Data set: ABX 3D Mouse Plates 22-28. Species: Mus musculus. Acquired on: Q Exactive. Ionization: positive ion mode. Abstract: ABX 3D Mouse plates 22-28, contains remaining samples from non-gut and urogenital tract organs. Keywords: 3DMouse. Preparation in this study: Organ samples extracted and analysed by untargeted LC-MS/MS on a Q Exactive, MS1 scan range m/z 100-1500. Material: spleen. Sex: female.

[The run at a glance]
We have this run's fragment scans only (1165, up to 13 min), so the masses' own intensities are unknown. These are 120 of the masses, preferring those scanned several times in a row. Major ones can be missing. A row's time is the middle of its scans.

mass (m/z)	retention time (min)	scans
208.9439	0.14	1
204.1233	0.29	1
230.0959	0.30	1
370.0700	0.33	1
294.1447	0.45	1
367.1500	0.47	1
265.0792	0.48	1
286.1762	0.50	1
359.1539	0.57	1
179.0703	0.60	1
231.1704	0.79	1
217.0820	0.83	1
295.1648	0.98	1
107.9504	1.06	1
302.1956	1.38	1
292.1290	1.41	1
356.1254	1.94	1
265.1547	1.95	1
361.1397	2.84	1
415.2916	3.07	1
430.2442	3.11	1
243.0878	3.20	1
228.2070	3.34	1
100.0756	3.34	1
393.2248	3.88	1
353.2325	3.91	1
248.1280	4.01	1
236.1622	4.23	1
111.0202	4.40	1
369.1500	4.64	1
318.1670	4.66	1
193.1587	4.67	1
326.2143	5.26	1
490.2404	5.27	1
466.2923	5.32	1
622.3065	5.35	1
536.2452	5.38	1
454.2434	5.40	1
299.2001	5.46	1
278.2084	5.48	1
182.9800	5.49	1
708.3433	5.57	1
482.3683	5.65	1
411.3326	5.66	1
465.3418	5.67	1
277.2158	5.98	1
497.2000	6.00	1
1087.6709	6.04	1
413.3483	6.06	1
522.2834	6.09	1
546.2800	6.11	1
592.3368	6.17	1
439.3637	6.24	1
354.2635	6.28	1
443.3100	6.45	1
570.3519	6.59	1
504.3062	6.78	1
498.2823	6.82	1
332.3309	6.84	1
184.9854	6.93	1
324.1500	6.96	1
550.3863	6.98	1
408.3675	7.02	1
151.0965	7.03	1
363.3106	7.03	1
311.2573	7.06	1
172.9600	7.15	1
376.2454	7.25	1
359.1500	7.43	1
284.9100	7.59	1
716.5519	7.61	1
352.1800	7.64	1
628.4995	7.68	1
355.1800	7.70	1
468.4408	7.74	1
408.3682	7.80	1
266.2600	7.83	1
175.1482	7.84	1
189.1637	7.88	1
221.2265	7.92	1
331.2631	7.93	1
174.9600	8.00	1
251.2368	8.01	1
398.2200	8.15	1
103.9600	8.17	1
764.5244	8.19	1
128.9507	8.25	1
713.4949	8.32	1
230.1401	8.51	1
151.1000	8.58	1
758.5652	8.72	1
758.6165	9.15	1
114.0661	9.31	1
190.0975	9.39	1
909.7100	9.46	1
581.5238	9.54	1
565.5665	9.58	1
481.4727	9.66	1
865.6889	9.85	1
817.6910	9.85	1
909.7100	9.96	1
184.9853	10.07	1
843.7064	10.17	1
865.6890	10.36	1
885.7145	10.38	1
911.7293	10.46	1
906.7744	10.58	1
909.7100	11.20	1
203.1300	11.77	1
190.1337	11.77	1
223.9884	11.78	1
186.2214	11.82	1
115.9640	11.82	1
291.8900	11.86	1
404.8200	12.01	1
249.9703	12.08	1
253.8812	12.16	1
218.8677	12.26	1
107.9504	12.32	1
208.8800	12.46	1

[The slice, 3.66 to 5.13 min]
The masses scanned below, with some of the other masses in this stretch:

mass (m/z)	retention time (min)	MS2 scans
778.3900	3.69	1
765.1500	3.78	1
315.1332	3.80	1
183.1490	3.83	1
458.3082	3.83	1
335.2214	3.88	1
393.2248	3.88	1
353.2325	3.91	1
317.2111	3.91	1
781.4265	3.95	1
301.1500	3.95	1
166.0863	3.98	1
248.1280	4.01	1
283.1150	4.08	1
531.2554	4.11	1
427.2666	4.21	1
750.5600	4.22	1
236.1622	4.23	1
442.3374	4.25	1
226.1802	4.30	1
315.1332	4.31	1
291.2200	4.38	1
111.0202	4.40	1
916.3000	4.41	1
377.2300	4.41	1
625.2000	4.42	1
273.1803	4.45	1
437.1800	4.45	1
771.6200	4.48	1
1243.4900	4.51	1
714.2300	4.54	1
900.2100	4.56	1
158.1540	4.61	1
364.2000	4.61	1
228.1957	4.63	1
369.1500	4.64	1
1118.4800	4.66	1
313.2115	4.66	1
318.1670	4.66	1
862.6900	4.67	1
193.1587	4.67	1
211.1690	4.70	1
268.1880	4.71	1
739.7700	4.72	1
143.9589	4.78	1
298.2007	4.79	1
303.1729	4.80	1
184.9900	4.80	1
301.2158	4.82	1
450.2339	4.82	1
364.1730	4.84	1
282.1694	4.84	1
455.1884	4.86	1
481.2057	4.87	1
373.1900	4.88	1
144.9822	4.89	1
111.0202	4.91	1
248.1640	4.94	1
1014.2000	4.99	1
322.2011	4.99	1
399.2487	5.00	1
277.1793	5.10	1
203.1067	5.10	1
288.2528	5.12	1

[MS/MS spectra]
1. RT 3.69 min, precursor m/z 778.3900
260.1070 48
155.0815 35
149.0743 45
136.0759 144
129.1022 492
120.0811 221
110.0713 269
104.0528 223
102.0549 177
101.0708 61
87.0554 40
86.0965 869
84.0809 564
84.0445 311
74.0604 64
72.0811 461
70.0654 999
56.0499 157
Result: Fragments with one fitting formula: 136.0759 C8H10NO+, 129.1022 C6H13N2O+, 120.0811 C8H10N+, 110.0713 C5H8N3+, 102.0549 C4H8NO2+, 101.0708 C4H9N2O+, 86.0965 C5H12N+, 84.0809 C5H10N+, 84.0445 C4H6NO+, 74.0604 C3H8NO+, 72.0811 C4H10N+, 70.0654 C4H8N+, 56.0499 C3H6N+. Commonly read as 120.0811 (phenylalanine immonium), 110.0713 (histidine immonium), 86.0965 (leucine or isoleucine immonium), though other structures fit.

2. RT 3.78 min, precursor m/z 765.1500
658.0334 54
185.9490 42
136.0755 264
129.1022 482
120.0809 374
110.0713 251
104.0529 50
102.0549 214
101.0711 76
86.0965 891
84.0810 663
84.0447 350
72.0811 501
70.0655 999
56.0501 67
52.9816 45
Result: Fragments with one fitting formula: 129.1022 C6H13N2O+, 120.0809 C8H10N+, 110.0713 C5H8N3+, 102.0549 C4H8NO2+, 101.0711 C4H9N2O+, 86.0965 C5H12N+, 84.0810 C5H10N+, 84.0447 C4H6NO+, 72.0811 C4H10N+, 70.0655 C4H8N+, 56.0501 C3H6N+. Commonly read as 120.0809 (phenylalanine immonium), 110.0713 (histidine immonium), 86.0965 (leucine or isoleucine immonium), though other structures fit.

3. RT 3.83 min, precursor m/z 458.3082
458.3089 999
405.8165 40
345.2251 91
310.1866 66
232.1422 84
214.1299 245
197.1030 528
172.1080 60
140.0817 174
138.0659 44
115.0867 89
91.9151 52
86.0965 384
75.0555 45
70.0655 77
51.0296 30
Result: C20H40N7O5+; most likely C20H39N7O5 as [M+H]+. No structure assigned. Estimated probability 0.83.
Annotated peaks: m/z 458.3089 precursor; m/z 345.2251 C14H29N6O4+; m/z 310.1866 C14H24N5O3+; m/z 214.1299 C8H16N5O2+; m/z 197.1030 C8H13N4O2+; m/z 172.1080 C7H14N3O2+; m/z 140.0817 C6H10N3O+; m/z 138.0659 C6H8N3O+; m/z 115.0867 C5H11N2O+; m/z 86.0965 C5H12N+; m/z 75.0555 C2H7N2O+; m/z 70.0655 C4H8N+

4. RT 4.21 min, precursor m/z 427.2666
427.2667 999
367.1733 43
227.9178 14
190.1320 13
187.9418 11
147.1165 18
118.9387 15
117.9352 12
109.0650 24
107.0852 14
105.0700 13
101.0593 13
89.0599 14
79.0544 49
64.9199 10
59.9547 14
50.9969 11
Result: Fragments with one fitting formula: 147.1165 C11H15+, 109.0650 C7H9O+, 107.0852 C8H11+, 105.0700 C8H9+, 89.0599 C4H9O2+, 79.0544 C6H7+. Commonly read as 89.0599 (polyethylene glycol unit), though other structures fit.

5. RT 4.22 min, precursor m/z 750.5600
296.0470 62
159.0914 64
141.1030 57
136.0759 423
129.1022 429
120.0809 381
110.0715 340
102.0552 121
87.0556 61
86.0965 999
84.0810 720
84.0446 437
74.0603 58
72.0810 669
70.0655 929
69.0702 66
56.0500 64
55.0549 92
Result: Fragments with one fitting formula: 159.0914 C10H11N2+, 141.1030 C7H13N2O+, 136.0759 C8H10NO+, 129.1022 C6H13N2O+, 120.0809 C8H10N+, 102.0552 C4H8NO2+, 87.0556 C3H7N2O+, 86.0965 C5H12N+, 84.0810 C5H10N+, 84.0446 C4H6NO+, 74.0603 C3H8NO+, 72.0810 C4H10N+, 70.0655 C4H8N+, 69.0702 C5H9+, 56.0500 C3H6N+, 55.0549 C4H7+. Commonly read as 136.0759 (tyrosine immonium), 120.0809 (phenylalanine immonium), 86.0965 (leucine or isoleucine immonium), though other structures fit.

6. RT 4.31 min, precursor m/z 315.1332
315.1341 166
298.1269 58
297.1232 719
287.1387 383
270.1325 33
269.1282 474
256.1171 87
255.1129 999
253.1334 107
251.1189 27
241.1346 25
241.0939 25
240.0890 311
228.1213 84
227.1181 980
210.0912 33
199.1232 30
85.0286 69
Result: C17H19N2O4+; most likely C17H18N2O4 as [M+H]+. No structure assigned. Estimated probability 0.99.
Annotated peaks: m/z 315.1341 precursor; m/z 297.1232 C17H17N2O3+; m/z 287.1387 C16H19N2O3+; m/z 269.1282 C16H17N2O2+; m/z 255.1129 C15H15N2O2+; m/z 253.1334 C16H17N2O+; m/z 240.0890 C14H12N2O2+•; m/z 227.1181 C14H15N2O+; m/z 85.0286 C4H5O2+

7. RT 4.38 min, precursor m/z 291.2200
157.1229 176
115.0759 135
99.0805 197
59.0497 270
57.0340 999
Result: Fragments with one fitting formula: 99.0805 C6H11O+, 59.0497 C3H7O+, 57.0340 C3H5O+.

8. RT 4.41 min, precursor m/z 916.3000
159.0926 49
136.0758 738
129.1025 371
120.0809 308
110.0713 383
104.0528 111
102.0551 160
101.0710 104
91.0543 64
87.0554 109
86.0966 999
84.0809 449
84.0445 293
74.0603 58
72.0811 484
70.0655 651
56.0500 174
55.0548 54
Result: Fragments with one fitting formula: 136.0758 C8H10NO+, 129.1025 C6H13N2O+, 120.0809 C8H10N+, 110.0713 C5H8N3+, 102.0551 C4H8NO2+, 101.0710 C4H9N2O+, 91.0543 C7H7+, 87.0554 C3H7N2O+, 86.0966 C5H12N+, 84.0809 C5H10N+, 84.0445 C4H6NO+, 74.0603 C3H8NO+, 72.0811 C4H10N+, 70.0655 C4H8N+, 56.0500 C3H6N+, 55.0548 C4H7+. Commonly read as 136.0758 (tyrosine immonium), 120.0809 (phenylalanine immonium), 110.0713 (histidine immonium), though other structures fit.

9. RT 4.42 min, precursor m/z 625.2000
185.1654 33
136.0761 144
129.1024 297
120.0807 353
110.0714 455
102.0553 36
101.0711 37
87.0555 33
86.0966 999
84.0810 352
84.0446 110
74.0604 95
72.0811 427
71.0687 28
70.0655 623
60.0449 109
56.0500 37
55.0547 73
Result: Fragments with one fitting formula: 136.0761 C8H10NO+, 129.1024 C6H13N2O+, 120.0807 C8H10N+, 110.0714 C5H8N3+, 86.0966 C5H12N+, 84.0810 C5H10N+, 84.0446 C4H6NO+, 74.0604 C3H8NO+, 72.0811 C4H10N+, 70.0655 C4H8N+, 60.0449 C2H6NO+, 55.0547 C4H7+. Commonly read as 120.0807 (phenylalanine immonium), 110.0714 (histidine immonium), 86.0966 (leucine or isoleucine immonium), though other structures fit.

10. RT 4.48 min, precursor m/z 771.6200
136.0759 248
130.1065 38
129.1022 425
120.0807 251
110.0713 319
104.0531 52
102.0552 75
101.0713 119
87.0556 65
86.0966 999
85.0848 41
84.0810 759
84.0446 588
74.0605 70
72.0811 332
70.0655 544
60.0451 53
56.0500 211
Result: Fragments with one fitting formula: 136.0759 C8H10NO+, 129.1022 C6H13N2O+, 120.0807 C8H10N+, 110.0713 C5H8N3+, 102.0552 C4H8NO2+, 101.0713 C4H9N2O+, 87.0556 C3H7N2O+, 86.0966 C5H12N+, 84.0810 C5H10N+, 84.0446 C4H6NO+, 74.0605 C3H8NO+, 72.0811 C4H10N+, 70.0655 C4H8N+, 60.0451 C2H6NO+, 56.0500 C3H6N+. Commonly read as 136.0759 (tyrosine immonium), 120.0807 (phenylalanine immonium), 110.0713 (histidine immonium), though other structures fit.

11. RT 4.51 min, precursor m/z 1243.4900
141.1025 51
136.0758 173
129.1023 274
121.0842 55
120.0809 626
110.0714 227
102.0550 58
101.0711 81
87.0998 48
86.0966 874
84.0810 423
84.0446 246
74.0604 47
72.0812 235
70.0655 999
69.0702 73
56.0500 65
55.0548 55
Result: Fragments with one fitting formula: 141.1025 C7H13N2O+, 136.0758 C8H10NO+, 129.1023 C6H13N2O+, 120.0809 C8H10N+, 110.0714 C5H8N3+, 102.0550 C4H8NO2+, 101.0711 C4H9N2O+, 86.0966 C5H12N+, 84.0810 C5H10N+, 84.0446 C4H6NO+, 72.0812 C4H10N+, 70.0655 C4H8N+, 69.0702 C5H9+, 56.0500 C3H6N+, 55.0548 C4H7+. Commonly read as 136.0758 (tyrosine immonium), 120.0809 (phenylalanine immonium), 110.0714 (histidine immonium), though other structures fit.

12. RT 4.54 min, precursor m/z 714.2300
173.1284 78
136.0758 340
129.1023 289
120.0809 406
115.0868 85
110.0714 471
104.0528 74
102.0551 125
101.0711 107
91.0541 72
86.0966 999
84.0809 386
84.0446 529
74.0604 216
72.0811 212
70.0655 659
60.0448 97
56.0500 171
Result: Fragments with one fitting formula: 136.0758 C8H10NO+, 129.1023 C6H13N2O+, 120.0809 C8H10N+, 115.0868 C5H11N2O+, 110.0714 C5H8N3+, 102.0551 C4H8NO2+, 101.0711 C4H9N2O+, 91.0541 C7H7+, 86.0966 C5H12N+, 84.0809 C5H10N+, 84.0446 C4H6NO+, 74.0604 C3H8NO+, 72.0811 C4H10N+, 70.0655 C4H8N+, 60.0448 C2H6NO+, 56.0500 C3H6N+. Commonly read as 136.0758 (tyrosine immonium), 120.0809 (phenylalanine immonium), 110.0714 (histidine immonium), though other structures fit. Ranked ion formulas (unconfirmed): C25H40N5O19+, score 0.43.

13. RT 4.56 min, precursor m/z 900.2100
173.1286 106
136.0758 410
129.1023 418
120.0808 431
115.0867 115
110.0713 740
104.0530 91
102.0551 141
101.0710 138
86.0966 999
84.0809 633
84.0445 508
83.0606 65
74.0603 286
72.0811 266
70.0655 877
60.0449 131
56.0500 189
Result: Fragments with one fitting formula: 173.1286 C8H17N2O2+, 136.0758 C8H10NO+, 129.1023 C6H13N2O+, 120.0808 C8H10N+, 115.0867 C5H11N2O+, 110.0713 C5H8N3+, 102.0551 C4H8NO2+, 101.0710 C4H9N2O+, 86.0966 C5H12N+, 84.0809 C5H10N+, 84.0445 C4H6NO+, 83.0606 C4H7N2+, 74.0603 C3H8NO+, 72.0811 C4H10N+, 70.0655 C4H8N+, 60.0449 C2H6NO+, 56.0500 C3H6N+. Commonly read as 136.0758 (tyrosine immonium), 120.0808 (phenylalanine immonium), 110.0713 (histidine immonium), though other structures fit.

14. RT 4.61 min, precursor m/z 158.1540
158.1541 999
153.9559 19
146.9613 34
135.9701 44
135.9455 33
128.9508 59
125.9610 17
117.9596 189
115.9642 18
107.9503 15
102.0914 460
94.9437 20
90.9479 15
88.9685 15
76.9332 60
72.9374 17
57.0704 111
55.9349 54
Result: C9H20NO+; most likely C9H19NO as [M+H]+. No structure assigned. Estimated probability 0.93.
Annotated peaks: m/z 158.1541 precursor; m/z 102.0914 C5H12NO+; m/z 57.0704 C4H9+

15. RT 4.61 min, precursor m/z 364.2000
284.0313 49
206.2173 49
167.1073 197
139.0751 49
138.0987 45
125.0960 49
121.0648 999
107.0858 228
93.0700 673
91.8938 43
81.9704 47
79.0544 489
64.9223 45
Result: Fragments with one fitting formula: 167.1073 C10H15O2+, 121.0648 C8H9O+, 107.0858 C8H11+, 93.0700 C7H9+, 79.0544 C6H7+. Ranked ion formulas (unconfirmed): C22H26N3O2+, score 0.08.

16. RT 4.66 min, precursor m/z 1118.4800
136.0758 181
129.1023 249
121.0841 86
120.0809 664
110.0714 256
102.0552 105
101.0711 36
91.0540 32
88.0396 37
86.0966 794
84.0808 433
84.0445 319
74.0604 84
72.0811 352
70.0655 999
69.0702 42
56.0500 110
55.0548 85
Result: Fragments with one fitting formula: 136.0758 C8H10NO+, 129.1023 C6H13N2O+, 120.0809 C8H10N+, 110.0714 C5H8N3+, 102.0552 C4H8NO2+, 86.0966 C5H12N+, 84.0808 C5H10N+, 84.0445 C4H6NO+, 74.0604 C3H8NO+, 72.0811 C4H10N+, 70.0655 C4H8N+, 56.0500 C3H6N+, 55.0548 C4H7+. Commonly read as 136.0758 (tyrosine immonium), 120.0809 (phenylalanine immonium), 110.0714 (histidine immonium), though other structures fit.

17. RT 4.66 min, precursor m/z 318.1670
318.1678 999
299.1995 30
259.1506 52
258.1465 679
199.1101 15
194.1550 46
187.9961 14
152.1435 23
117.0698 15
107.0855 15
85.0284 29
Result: Tentative composition C16H25NNaO4+. Estimated probability 0.83.
Annotated peaks: m/z 318.1678 precursor; m/z 258.1465 C14H21NNaO2+; m/z 194.1550 C12H20NO+; m/z 85.0284 C4H5O2+

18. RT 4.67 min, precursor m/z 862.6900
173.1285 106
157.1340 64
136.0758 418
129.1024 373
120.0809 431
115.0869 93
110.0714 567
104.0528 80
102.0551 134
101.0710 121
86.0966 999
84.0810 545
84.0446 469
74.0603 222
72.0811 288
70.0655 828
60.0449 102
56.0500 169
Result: Fragments with one fitting formula: 157.1340 C8H17N2O+, 136.0758 C8H10NO+, 129.1024 C6H13N2O+, 120.0809 C8H10N+, 115.0869 C5H11N2O+, 110.0714 C5H8N3+, 102.0551 C4H8NO2+, 101.0710 C4H9N2O+, 86.0966 C5H12N+, 84.0810 C5H10N+, 84.0446 C4H6NO+, 74.0603 C3H8NO+, 72.0811 C4H10N+, 70.0655 C4H8N+, 60.0449 C2H6NO+, 56.0500 C3H6N+. Commonly read as 136.0758 (tyrosine immonium), 120.0809 (phenylalanine immonium), 110.0714 (histidine immonium), though other structures fit.

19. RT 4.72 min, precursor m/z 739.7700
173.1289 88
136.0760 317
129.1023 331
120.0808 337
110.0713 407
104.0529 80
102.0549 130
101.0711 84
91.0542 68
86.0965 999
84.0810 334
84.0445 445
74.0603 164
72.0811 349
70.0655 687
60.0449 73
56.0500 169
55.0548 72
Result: Fragments with one fitting formula: 136.0760 C8H10NO+, 129.1023 C6H13N2O+, 120.0808 C8H10N+, 110.0713 C5H8N3+, 102.0549 C4H8NO2+, 101.0711 C4H9N2O+, 91.0542 C7H7+, 86.0965 C5H12N+, 84.0810 C5H10N+, 84.0445 C4H6NO+, 74.0603 C3H8NO+, 72.0811 C4H10N+, 70.0655 C4H8N+, 60.0449 C2H6NO+, 56.0500 C3H6N+, 55.0548 C4H7+. Commonly read as 136.0760 (tyrosine immonium), 120.0808 (phenylalanine immonium), 110.0713 (histidine immonium), though other structures fit.

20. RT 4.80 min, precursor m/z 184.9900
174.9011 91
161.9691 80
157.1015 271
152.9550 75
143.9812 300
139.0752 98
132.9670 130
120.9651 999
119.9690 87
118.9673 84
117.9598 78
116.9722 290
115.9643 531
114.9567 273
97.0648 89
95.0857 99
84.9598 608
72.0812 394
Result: Reads as inorganic or metal-containing ion. Estimated probability 0.80.

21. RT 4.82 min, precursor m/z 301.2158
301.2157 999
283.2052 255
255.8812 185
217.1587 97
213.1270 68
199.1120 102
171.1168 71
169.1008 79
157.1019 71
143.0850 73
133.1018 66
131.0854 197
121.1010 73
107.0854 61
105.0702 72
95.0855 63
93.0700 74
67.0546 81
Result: Composition C20H29O2+; not identified further. Estimated probability 1.00.
Annotated peaks: m/z 301.2157 precursor; m/z 283.2052 C20H27O+; m/z 217.1587 C15H21O+; m/z 213.1270 C15H17O+; m/z 199.1120 C14H15O+; m/z 171.1168 C13H15+; m/z 169.1008 C13H13+; m/z 157.1019 C12H13+; m/z 143.0850 C11H11+; m/z 133.1018 C10H13+; m/z 131.0854 C10H11+; m/z 121.1010 C9H13+; m/z 107.0854 C8H11+; m/z 105.0702 C8H9+; m/z 95.0855 C7H11+; m/z 93.0700 C7H9+; m/z 67.0546 C5H7+

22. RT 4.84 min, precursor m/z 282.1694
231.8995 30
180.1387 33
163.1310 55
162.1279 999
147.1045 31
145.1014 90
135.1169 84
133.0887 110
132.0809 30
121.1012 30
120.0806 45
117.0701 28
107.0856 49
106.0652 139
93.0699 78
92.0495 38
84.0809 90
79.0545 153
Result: C15H24NO4+; most likely C15H23NO4 as [M+H]+. No structure assigned. Estimated probability 0.86.
Annotated peaks: m/z 162.1279 C11H16N+; m/z 145.1014 C11H13+; m/z 135.1169 C10H15+; m/z 120.0806 C8H10N+; m/z 107.0856 C8H11+; m/z 106.0652 C7H8N+; m/z 93.0699 C7H9+; m/z 84.0809 C5H10N+; m/z 79.0545 C6H7+

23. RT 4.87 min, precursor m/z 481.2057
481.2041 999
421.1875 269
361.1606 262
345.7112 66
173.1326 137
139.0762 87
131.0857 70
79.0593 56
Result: Fragments with one fitting formula: 173.1326 C13H17+, 139.0762 C8H11O2+, 131.0857 C10H11+. Ranked ion formulas (unconfirmed): C22H34NaO10+, score 0.11.

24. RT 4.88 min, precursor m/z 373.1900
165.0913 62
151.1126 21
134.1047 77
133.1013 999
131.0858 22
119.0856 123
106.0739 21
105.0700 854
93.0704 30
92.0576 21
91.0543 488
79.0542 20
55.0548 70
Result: Fragments with one fitting formula: 133.1013 C10H13+, 119.0856 C9H11+, 105.0700 C8H9+, 91.0543 C7H7+, 55.0548 C4H7+. Commonly read as 91.0543 (benzyl or tropylium), though other structures fit. Ranked ion formulas (unconfirmed): C24H25N2O2+, score 0.47.

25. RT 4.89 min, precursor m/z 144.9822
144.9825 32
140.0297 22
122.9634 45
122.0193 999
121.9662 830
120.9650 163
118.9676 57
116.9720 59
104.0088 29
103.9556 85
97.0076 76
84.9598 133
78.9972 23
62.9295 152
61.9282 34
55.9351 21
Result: Reads as inorganic or metal-containing ion. Estimated probability 0.80.

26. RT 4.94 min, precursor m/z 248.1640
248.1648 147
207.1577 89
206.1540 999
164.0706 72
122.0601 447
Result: C15H22NO2+; most likely C15H21NO2 as [M+H]+. No structure assigned. Estimated probability 0.87.
Annotated peaks: m/z 248.1648 precursor; m/z 206.1540 C13H20NO+; m/z 164.0706 C9H10NO2+; m/z 122.0601 C7H8NO+

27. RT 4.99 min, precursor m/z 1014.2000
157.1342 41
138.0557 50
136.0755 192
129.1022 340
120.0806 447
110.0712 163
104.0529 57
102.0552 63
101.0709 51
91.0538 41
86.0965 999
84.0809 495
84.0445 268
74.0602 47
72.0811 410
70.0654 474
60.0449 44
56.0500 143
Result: Fragments with one fitting formula: 138.0557 C7H8NO2+, 120.0806 C8H10N+, 110.0712 C5H8N3+, 102.0552 C4H8NO2+, 101.0709 C4H9N2O+, 86.0965 C5H12N+, 84.0809 C5H10N+, 84.0445 C4H6NO+, 72.0811 C4H10N+, 70.0654 C4H8N+, 56.0500 C3H6N+. Commonly read as 120.0806 (phenylalanine immonium), 110.0712 (histidine immonium), 86.0965 (leucine or isoleucine immonium), though other structures fit.

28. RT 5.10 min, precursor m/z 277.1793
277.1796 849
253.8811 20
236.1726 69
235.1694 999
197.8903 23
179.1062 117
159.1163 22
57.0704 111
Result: [M+H]+ of C17H24O3; a weak lead is (2,6-ditert-butyl-4-formylphenyl) acetate, CC(=O)Oc1c(C(C)(C)C)cc(C=O)cc1C(C)(C)C or something close to it. Estimated probability 0.50.
Candidates for C17H24O3 [M+H]+, with the chance of each: 32% (2,6-ditert-butyl-4-formylphenyl) acetate, CC(=O)Oc1c(C(C)(C)C)cc(C=O)cc1C(C)(C)C; 5% (2,4-ditert-butyl-6-formylphenyl) acetate, CC(=O)Oc1c(C=O)cc(C(C)(C)C)cc1C(C)(C)C; 3% (3,6-ditert-butyl-2-formylphenyl) acetate, CC(=O)Oc1c(C(C)(C)C)ccc(C(C)(C)C)c1C=O; 3% CC(=O)OC=C1C=C(C(C)(C)C)C(=O)C(C(C)(C)C)=C1; 57% none of these
Annotated peaks: m/z 277.1796 precursor; m/z 235.1694 C15H23O2+; m/z 179.1062 C11H15O2+; m/z 57.0704 C4H9+

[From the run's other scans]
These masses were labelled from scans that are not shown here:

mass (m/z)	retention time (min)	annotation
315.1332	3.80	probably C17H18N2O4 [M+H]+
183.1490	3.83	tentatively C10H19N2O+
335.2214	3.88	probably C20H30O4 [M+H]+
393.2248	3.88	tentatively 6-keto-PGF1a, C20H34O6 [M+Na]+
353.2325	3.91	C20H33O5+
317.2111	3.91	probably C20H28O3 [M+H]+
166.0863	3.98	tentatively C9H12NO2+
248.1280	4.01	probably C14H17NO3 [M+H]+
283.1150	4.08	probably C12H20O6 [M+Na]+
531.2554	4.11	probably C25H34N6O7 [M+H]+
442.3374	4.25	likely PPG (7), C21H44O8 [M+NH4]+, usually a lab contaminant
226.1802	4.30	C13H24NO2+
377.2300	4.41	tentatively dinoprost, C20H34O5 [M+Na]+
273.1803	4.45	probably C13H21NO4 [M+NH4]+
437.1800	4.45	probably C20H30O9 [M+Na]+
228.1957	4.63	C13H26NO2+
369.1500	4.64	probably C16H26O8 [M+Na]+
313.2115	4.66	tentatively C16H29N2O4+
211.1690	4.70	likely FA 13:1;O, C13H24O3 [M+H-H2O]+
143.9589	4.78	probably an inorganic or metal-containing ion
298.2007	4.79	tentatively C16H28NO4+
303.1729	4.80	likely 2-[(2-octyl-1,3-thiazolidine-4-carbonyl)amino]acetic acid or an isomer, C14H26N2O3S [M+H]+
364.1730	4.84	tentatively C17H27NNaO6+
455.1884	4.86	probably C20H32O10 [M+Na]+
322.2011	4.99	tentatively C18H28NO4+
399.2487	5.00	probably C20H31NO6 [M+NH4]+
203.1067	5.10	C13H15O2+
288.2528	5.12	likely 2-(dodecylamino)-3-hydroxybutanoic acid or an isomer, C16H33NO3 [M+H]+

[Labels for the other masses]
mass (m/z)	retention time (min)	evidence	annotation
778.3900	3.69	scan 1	unknown
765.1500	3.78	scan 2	unknown
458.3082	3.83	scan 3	probably C20H39N7O5 [M+H]+
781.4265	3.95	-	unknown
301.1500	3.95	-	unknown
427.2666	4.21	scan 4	unknown
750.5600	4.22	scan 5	unknown
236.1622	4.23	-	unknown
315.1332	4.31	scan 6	probably C17H18N2O4 [M+H]+
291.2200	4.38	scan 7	unknown
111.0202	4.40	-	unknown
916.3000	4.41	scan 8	unknown
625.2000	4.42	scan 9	unknown
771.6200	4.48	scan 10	unknown
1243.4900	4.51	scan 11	unknown
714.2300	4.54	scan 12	unknown
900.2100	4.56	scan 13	unknown
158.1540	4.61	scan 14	probably C9H19NO [M+H]+
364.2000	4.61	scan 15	unknown
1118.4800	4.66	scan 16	unknown
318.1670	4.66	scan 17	tentatively C16H25NNaO4+
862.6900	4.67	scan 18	unknown
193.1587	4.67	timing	probably [M+H-2H2O]+ of the molecule that gives 211.1690 (likely FA 13:1;O)
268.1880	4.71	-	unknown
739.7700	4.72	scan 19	unknown
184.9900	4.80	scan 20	probably an inorganic or metal-containing ion
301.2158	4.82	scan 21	C20H29O2+
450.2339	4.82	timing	probably [M+NH4]+ of the molecule that gives 455.1884 (C20H32O10)
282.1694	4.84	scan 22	probably C15H23NO4 [M+H]+
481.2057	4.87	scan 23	unknown
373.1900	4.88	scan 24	unknown
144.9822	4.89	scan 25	probably an inorganic or metal-containing ion
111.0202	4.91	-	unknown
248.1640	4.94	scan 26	probably C15H21NO2 [M+H]+
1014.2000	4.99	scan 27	unknown
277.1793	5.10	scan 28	tentatively (2,6-ditert-butyl-4-formylphenyl) acetate or an isomer, C17H24O3 [M+H]+, usually a lab contaminant

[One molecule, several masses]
- At 4.70 min, 2 masses probably come from one molecule, likely FA 13:1;O (C13H24O3): 211.1690 [M+H-H2O]+ and 193.1587 [M+H-2H2O]+.
- At 4.86 min, 2 masses probably come from one molecule, C20H32O10: 455.1884 [M+Na]+ and 450.2339 [M+NH4]+.